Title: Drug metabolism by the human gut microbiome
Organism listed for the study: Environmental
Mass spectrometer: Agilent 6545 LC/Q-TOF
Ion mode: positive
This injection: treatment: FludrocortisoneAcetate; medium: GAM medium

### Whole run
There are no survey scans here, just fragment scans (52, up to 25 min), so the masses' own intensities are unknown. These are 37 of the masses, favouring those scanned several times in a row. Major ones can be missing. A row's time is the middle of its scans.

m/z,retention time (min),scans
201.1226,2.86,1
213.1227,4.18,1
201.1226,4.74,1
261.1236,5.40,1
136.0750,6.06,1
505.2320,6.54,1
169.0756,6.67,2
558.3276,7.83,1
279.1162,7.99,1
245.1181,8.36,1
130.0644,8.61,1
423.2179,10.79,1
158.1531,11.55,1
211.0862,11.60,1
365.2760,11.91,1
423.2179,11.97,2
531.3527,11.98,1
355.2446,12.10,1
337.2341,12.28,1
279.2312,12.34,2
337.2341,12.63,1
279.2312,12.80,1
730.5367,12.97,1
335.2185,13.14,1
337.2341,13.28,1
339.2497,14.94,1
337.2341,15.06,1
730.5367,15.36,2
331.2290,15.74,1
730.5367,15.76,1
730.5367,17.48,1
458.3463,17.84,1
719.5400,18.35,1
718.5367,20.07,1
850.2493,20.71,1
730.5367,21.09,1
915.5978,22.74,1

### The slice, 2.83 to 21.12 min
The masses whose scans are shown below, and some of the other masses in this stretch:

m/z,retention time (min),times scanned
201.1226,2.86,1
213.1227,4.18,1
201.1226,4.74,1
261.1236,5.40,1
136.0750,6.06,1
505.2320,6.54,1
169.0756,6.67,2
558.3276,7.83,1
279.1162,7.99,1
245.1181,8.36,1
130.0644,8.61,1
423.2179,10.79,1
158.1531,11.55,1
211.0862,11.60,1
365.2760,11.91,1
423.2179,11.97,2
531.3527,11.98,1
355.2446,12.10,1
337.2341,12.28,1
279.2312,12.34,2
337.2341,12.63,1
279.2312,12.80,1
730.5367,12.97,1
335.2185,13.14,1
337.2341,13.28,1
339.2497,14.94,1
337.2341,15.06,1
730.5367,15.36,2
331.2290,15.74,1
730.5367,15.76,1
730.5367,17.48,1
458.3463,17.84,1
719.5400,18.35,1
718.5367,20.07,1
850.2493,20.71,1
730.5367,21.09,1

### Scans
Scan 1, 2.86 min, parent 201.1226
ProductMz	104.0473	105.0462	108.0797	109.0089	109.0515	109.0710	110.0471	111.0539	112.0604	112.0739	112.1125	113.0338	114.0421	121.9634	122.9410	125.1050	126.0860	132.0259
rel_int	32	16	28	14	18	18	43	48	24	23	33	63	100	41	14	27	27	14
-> Low-mass fragments fit 112.1125 C7H14N+. Ranked ion formulas (unconfirmed): C9H17N2O3+ 0.31.

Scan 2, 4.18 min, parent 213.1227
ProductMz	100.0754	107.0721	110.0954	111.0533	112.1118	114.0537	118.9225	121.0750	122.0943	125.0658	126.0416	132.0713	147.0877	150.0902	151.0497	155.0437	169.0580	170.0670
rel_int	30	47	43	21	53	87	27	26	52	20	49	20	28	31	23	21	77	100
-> Tentative composition C10H17N2O3+.
Assigned peaks: 155.0437 C6H7N2O3+ (C4H10 lost); 151.0497 C7H7N2O2+; 150.0902 C9H12NO+ (CH5NO2 lost); 121.0750 C7H9N2+ (C3H8O3 lost); 114.0537 C5H8NO2+ (C5H9NO lost); 112.1118 C7H14N+; 110.0954 C7H12N+; 100.0754 C5H10NO+

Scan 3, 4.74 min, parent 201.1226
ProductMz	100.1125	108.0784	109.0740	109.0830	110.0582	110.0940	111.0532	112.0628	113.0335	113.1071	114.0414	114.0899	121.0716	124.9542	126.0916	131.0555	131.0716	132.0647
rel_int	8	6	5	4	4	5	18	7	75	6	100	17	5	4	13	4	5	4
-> Low-mass fragments fit 113.1071 C6H13N2+, 113.0335 C4H5N2O2+, 100.1125 C6H14N+. Ranked ion formulas (unconfirmed): C9H17N2O3+ 0.36.

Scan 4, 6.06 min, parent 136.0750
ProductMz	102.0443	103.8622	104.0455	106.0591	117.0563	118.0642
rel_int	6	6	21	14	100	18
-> Composition C8H10NO+; not identified further.
Assigned peaks: 118.0642 C8H8N+ (H2O lost)

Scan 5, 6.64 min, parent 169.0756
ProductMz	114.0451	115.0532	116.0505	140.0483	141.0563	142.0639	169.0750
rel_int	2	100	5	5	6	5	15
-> Putatively Norharman (C11H8N2, [M+H]+): c1ccc2c(c1)[nH]c1cnccc12.
Assigned peaks: 169.0750 precursor; 142.0639 C10H8N+ (HCN lost); 140.0483 C10H6N+ (CH3N lost); 115.0532 C9H7+ (C2H2N2 lost)

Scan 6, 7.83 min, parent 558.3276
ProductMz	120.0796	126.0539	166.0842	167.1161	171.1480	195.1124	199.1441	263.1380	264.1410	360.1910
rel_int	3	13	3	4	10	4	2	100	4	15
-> Likely CC(C)C(N)C(=O)NC(C(=O)N1CCCC1C(=O)N1CCCC1C(=O)NC(Cc1ccccc1)C(=O)O)C(C)C or a close isomer (C29H43N5O6, [M+H]+).
Assigned peaks: 360.1910 C19H26N3O4+; 263.1380 C14H19N2O3+; 195.1124 C10H15N2O2+; 171.1480 C9H19N2O+; 126.0539 C6H8NO2+

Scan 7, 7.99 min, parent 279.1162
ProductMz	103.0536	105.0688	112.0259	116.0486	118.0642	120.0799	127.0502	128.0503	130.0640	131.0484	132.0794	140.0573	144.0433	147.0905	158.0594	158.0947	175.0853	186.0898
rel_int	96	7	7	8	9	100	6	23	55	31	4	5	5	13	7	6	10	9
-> C14H19N2O2S+; most likely C14H18N2O2S as [M+H]+. No structure assigned.
Possible structures for C14H18N2O2S [M+H]+ (probability): 3-benzyl-6-(2-methylsulfanylethyl)piperazine-2,5-dione, CSCCC1NC(=O)C(Cc2ccccc2)NC1=O (in silico): 0.21; something else: 0.79
Assigned peaks: 186.0898 C12H12NO+ (C2H7NOS lost); 175.0853 C10H11N2O+; 158.0947 C11H12N+; 158.0594 C10H8NO+; 147.0905 C9H11N2+; 144.0433 C9H6NO+; 132.0794 C9H10N+; 131.0484 C9H7O+; 130.0640 C9H8N+; 128.0503 C9H6N+; 127.0502 C5H7N2O2+; 120.0799 C8H10N+; 118.0642 C8H8N+; 116.0486 C8H6N+; 105.0688 C8H9+; 103.0536 C8H7+

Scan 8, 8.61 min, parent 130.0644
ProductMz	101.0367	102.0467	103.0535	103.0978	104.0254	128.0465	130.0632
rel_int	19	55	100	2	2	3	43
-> Composition C9H8N+; not identified further.
Assigned peaks: 130.0632 precursor; 103.0535 C8H7+ (HCN lost)

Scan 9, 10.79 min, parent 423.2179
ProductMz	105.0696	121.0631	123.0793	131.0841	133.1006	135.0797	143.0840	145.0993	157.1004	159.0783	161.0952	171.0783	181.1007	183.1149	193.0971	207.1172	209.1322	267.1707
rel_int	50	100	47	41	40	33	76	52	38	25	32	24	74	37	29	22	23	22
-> C23H31FO6, [M+H]+: Fludrocortisone acetate or an isomer (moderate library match). CC(=O)OCC(=O)C1(O)CCC2C3CCC4=CC(=O)CCC4(C)C3(F)C(O)CC21C.
Assigned peaks: 183.1149 C14H15+; 171.0783 C12H11O+; 145.0993 C11H13+; 143.0840 C11H11+; 131.0841 C10H11+; 123.0793 C8H11O+; 121.0631 C8H9O+

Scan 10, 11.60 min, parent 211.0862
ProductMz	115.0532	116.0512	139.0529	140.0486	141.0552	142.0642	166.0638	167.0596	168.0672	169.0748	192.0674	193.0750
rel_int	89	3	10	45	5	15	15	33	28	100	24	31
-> C13H11N2O+; most likely C13H10N2O as [M+H]+. No structure assigned.
Assigned peaks: 193.0750 C13H9N2+ (H2O lost); 169.0748 C11H9N2+ (C2H2O lost); 167.0596 C11H7N2+ (C2H4O lost); 166.0638 C12H8N+ (CH3NO lost); 142.0642 C10H8N+ (C3H3NO lost); 140.0486 C10H6N+ (C3H5NO lost); 139.0529 C11H7+ (C2H4N2O lost); 115.0532 C9H7+ (C4H4N2O lost)

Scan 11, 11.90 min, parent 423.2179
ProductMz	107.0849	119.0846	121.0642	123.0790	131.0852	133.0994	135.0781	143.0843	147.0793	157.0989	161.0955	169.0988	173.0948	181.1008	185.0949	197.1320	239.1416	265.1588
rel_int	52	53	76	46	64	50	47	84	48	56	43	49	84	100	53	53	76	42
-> C23H32FO6+; most likely C23H31FO6 as [M+H]+. No structure assigned.
Possible structures for C23H31FO6 [M+H]+ (probability): CC12CCC(=O)C=C1CCC1C3CCC4(OCOC45COCO5)C3(C)CC(O)C12F: 0.08; Fludrocortisone acetate, CC(=O)OCC(=O)C1(O)CCC2C3CCC4=CC(=O)CCC4(C)C3(F)C(O)CC21C: 0.05; CC1(C)OC2CC3C4CCC5=CC(=O)CCC5(C)C4(F)C(O)CC3(C)C2(C(=O)O)O1: 0.04; CC(=O)OC1(C(=O)CO)CCC2C3CCC4=CC(=O)CCC4(C)C3(F)C(O)CC21C: 0.03; something else: 0.80
Assigned peaks: 265.1588 C16H22FO2+; 173.0948 C12H13O+; 147.0793 C10H11O+; 143.0843 C11H11+; 133.0994 C10H13+; 123.0790 C8H11O+; 119.0846 C9H11+

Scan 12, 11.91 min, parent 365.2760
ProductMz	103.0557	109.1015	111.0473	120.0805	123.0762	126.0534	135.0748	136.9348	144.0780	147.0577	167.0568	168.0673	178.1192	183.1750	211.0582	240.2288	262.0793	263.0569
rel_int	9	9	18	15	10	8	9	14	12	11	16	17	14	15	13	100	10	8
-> Tentative composition C19H38N2NaO3+.

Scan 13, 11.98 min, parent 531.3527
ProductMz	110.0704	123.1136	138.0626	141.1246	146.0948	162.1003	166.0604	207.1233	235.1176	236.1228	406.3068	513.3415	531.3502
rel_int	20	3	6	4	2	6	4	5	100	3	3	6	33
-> Ranked ion formulas (unconfirmed): C29H47N4O5+ 0.17.

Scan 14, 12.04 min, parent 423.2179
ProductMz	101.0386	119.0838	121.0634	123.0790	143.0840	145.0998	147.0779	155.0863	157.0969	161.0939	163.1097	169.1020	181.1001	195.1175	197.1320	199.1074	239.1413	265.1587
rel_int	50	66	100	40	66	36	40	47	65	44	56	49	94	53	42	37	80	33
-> Likely Fludrocortisone acetate, CC(=O)OCC(=O)C1(O)CCC2C3CCC4=CC(=O)CCC4(C)C3(F)C(O)CC21C or a close isomer (C23H31FO6, [M+H]+).
Possible structures for C23H31FO6 [M+H]+ (probability): Fludrocortisone acetate, CC(=O)OCC(=O)C1(O)CCC2C3CCC4=CC(=O)CCC4(C)C3(F)C(O)CC21C: 0.35; CC(=O)OC1(C(=O)CO)CCC2C3CCC4=CC(=O)CCC4(C)C3(F)C(O)CC21C: 0.05; something else: 0.60
Assigned peaks: 265.1587 C16H22FO2+; 163.1097 C11H15O+; 145.0998 C11H13+; 143.0840 C11H11+; 123.0790 C8H11O+; 121.0634 C8H9O+; 119.0838 C9H11+

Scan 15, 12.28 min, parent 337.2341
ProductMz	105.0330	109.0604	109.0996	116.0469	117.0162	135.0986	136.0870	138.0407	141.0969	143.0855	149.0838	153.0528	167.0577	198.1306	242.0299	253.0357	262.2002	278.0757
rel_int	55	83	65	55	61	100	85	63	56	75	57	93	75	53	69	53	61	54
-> Losses from the precursor: C2H5NO2 to 262.2002.

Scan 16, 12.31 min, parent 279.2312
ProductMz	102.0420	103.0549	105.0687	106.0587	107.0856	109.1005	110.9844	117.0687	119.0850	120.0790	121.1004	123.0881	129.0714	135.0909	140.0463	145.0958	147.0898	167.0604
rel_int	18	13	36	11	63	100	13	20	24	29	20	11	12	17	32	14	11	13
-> Ranked ion formulas (unconfirmed): C18H31O2+ 0.61. If C18H31O2+: fragment formulas: 121.1004 C9H13+, 119.0850 C9H11+, 117.0687 C9H9+, 109.1005 C8H13+, 107.0856 C8H11+, 105.0687 C8H9+, 103.0549 C8H7+.

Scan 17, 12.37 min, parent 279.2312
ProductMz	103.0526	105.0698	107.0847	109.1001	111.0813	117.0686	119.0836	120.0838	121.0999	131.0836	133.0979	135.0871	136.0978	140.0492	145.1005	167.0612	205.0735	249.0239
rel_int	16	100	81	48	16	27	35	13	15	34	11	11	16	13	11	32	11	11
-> Composition C18H31O2+; not identified further.
Assigned peaks: 145.1005 C11H13+; 131.0836 C10H11+; 121.0999 C9H13+; 117.0686 C9H9+; 111.0813 C7H11O+; 109.1001 C8H13+; 107.0847 C8H11+; 105.0698 C8H9+; 103.0526 C8H7+

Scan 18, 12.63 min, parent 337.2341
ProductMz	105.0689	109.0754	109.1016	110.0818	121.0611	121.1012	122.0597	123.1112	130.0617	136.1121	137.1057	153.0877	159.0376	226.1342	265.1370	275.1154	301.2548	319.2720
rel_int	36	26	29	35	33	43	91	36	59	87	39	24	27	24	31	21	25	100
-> Losses from the precursor: HCl to 301.2548. Low-mass fragments fit 136.1121 C9H14N+, 121.1012 C9H13+, 109.1016 C8H13+, 109.0754 C6H9N2+.

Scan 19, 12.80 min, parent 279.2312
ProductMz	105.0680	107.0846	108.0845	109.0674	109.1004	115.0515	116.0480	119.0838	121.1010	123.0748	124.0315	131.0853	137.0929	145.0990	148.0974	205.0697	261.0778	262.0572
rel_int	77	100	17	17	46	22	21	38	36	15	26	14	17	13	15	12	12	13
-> Tentative composition C18H31O2+. Some main peaks are unassigned, so the spectrum may be mixed.

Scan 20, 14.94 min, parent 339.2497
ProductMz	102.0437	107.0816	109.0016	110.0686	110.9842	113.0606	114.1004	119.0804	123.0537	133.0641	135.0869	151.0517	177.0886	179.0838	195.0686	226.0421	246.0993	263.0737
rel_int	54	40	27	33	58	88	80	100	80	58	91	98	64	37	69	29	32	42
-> Low-mass fragments fit 119.0804 C4H11N2O2+, 113.0606 C6H9O2+.

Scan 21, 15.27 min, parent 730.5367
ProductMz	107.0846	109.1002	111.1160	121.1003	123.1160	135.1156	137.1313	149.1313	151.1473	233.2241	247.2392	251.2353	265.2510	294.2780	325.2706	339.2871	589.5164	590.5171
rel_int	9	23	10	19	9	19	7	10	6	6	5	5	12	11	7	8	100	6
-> Fragments are those of a phosphatidylethanolamine. Mass fits PE 35:2, C40H76NO8P, as [M+H]+.
Assigned peaks: 589.5164 C38H69O4+; 339.2871 C21H39O3+; 325.2706 C20H37O3+; 294.2780 C19H36NO+; 265.2510 C18H33O+; 251.2353 C17H31O+; 247.2392 C18H31+; 233.2241 C17H29+; 151.1473 C11H19+; 149.1313 C11H17+; 137.1313 C10H17+; 135.1156 C10H15+; 123.1160 C9H15+; 121.1003 C9H13+; 111.1160 C8H15+; 109.1002 C8H13+; 107.0846 C8H11+

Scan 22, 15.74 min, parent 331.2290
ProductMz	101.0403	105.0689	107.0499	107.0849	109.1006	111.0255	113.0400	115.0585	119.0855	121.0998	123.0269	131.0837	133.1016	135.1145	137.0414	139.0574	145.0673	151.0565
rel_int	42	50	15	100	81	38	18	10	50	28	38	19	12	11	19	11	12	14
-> Low-mass fragments fit 133.1016 C10H13+, 119.0855 C9H11+, 109.1006 C8H13+, 107.0849 C8H11+, 107.0499 C7H7O+. Ranked ion formulas (unconfirmed): C18H35O3S+ 0.21.

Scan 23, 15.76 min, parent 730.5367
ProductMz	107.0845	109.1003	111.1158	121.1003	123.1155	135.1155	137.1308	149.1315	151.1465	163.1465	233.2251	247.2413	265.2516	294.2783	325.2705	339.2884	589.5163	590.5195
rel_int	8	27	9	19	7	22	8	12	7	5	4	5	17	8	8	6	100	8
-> Fragments are those of a phosphatidylethanolamine. Mass fits PE 35:2, C40H76NO8P, as [M+H]+.
Assigned peaks: 589.5163 C38H69O4+; 339.2884 C21H39O3+; 325.2705 C20H37O3+; 294.2783 C19H36NO+; 265.2516 C18H33O+; 247.2413 C18H31+; 233.2251 C17H29+; 163.1465 C12H19+; 151.1465 C11H19+; 149.1315 C11H17+; 137.1308 C10H17+; 135.1155 C10H15+; 123.1155 C9H15+; 121.1003 C9H13+; 111.1158 C8H15+; 109.1003 C8H13+; 107.0845 C8H11+

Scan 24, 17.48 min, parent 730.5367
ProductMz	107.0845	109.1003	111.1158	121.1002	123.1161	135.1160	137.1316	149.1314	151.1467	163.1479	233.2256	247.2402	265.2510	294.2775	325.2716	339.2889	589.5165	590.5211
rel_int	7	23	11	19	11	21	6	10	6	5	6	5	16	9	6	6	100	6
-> [M+H]+ of PE 35:2, C40H76NO8P (rule-based lipid annotation).
Assigned peaks: 589.5165 C38H69O4+; 339.2889 C21H39O3+; 325.2716 C20H37O3+; 294.2775 C19H36NO+; 265.2510 C18H33O+; 247.2402 C18H31+; 233.2256 C17H29+; 163.1479 C12H19+; 151.1467 C11H19+; 149.1314 C11H17+; 137.1316 C10H17+; 135.1160 C10H15+; 123.1161 C9H15+; 121.1002 C9H13+; 111.1158 C8H15+; 109.1003 C8H13+; 107.0845 C8H11+

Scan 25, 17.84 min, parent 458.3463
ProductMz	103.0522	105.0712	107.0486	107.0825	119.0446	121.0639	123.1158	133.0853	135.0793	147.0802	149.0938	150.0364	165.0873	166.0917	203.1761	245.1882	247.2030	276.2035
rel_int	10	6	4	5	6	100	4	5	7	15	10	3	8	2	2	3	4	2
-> [M+NH4]+ of C25H44O6; best candidate, uncertain: CCCCCCCCCc1ccc(OCCOCCOCCOCCOCCO)cc1.
Possible structures for C25H44O6 [M+NH4]+ (probability): CCCCCCCCCc1ccc(OCCOCCOCCOCCOCCO)cc1: 0.62; something else: 0.38
Assigned peaks: 247.2030 C17H27O+; 147.0802 C10H11O+; 135.0793 C9H11O+; 121.0639 C8H9O+

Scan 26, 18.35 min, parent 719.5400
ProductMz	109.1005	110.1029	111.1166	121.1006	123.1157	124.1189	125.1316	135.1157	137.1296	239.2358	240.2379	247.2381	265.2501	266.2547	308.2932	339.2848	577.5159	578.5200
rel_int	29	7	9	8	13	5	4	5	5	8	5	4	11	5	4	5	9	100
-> Losses from the precursor: C2H8NO4P to 578.5200. Low-mass fragments fit 121.1006 C9H13+, 111.1166 C8H15+, 109.1005 C8H13+.

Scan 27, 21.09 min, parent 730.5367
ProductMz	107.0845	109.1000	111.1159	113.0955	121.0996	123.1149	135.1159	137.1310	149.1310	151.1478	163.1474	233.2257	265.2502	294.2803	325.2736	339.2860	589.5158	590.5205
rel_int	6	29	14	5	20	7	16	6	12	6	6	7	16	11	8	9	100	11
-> Level 3: PE 35:2 | C40H76NO8P | [M+H]+.
Assigned peaks: 589.5158 C38H69O4+; 339.2860 C21H39O3+; 325.2736 C20H37O3+; 294.2803 C19H36NO+; 265.2502 C18H33O+; 233.2257 C17H29+; 163.1474 C12H19+; 151.1478 C11H19+; 149.1310 C11H17+; 137.1310 C10H17+; 135.1159 C10H15+; 121.0996 C9H13+; 113.0955 C7H13O+; 111.1159 C8H15+; 109.1000 C8H13+; 107.0845 C8H11+

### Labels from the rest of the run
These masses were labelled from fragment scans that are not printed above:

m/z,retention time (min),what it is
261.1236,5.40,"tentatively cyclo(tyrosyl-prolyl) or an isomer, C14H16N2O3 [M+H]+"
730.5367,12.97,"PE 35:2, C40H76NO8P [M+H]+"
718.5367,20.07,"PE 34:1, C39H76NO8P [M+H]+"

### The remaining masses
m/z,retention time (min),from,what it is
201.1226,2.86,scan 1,unlabelled
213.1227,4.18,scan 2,tentatively C10H17N2O3+
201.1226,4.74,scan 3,unlabelled
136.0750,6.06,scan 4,C8H10NO+
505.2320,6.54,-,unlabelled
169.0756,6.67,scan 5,"putatively Norharman, C11H8N2 [M+H]+"
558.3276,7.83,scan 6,"likely CC(C)C(N)C(=O)NC(C(=O)N1CCCC1C(=O)N1CCCC1C(=O)NC(Cc1ccccc1)C(=O)O)C(C)C or an isomer, C29H43N5O6 [M+H]+"
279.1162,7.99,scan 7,probably C14H18N2O2S [M+H]+
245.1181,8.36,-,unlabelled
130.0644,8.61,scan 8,C9H8N+
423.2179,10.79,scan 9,"tentatively Fludrocortisone acetate or an isomer, C23H31FO6 [M+H]+"
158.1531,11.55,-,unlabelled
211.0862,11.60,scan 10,probably C13H10N2O [M+H]+
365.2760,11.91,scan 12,tentatively C19H38N2NaO3+
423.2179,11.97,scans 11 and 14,"likely Fludrocortisone acetate or an isomer, C23H31FO6 [M+H]+"
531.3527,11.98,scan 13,unlabelled
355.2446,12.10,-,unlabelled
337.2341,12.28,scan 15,unlabelled
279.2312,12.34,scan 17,C18H31O2+
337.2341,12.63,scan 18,unlabelled
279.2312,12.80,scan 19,tentatively C18H31O2+ (the spectrum may be mixed)
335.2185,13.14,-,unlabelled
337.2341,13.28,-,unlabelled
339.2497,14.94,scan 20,unlabelled
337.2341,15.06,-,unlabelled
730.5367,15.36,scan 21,"PE 35:2, C40H76NO8P [M+H]+"
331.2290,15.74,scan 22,unlabelled
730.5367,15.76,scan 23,"PE 35:2, C40H76NO8P [M+H]+"
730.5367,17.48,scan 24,"PE 35:2, C40H76NO8P [M+H]+"
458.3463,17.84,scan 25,"tentatively CCCCCCCCCc1ccc(OCCOCCOCCOCCOCCO)cc1, C25H44O6 [M+NH4]+, usually a lab contaminant"
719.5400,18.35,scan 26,unlabelled
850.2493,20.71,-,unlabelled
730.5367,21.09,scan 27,"PE 35:2, C40H76NO8P [M+H]+"
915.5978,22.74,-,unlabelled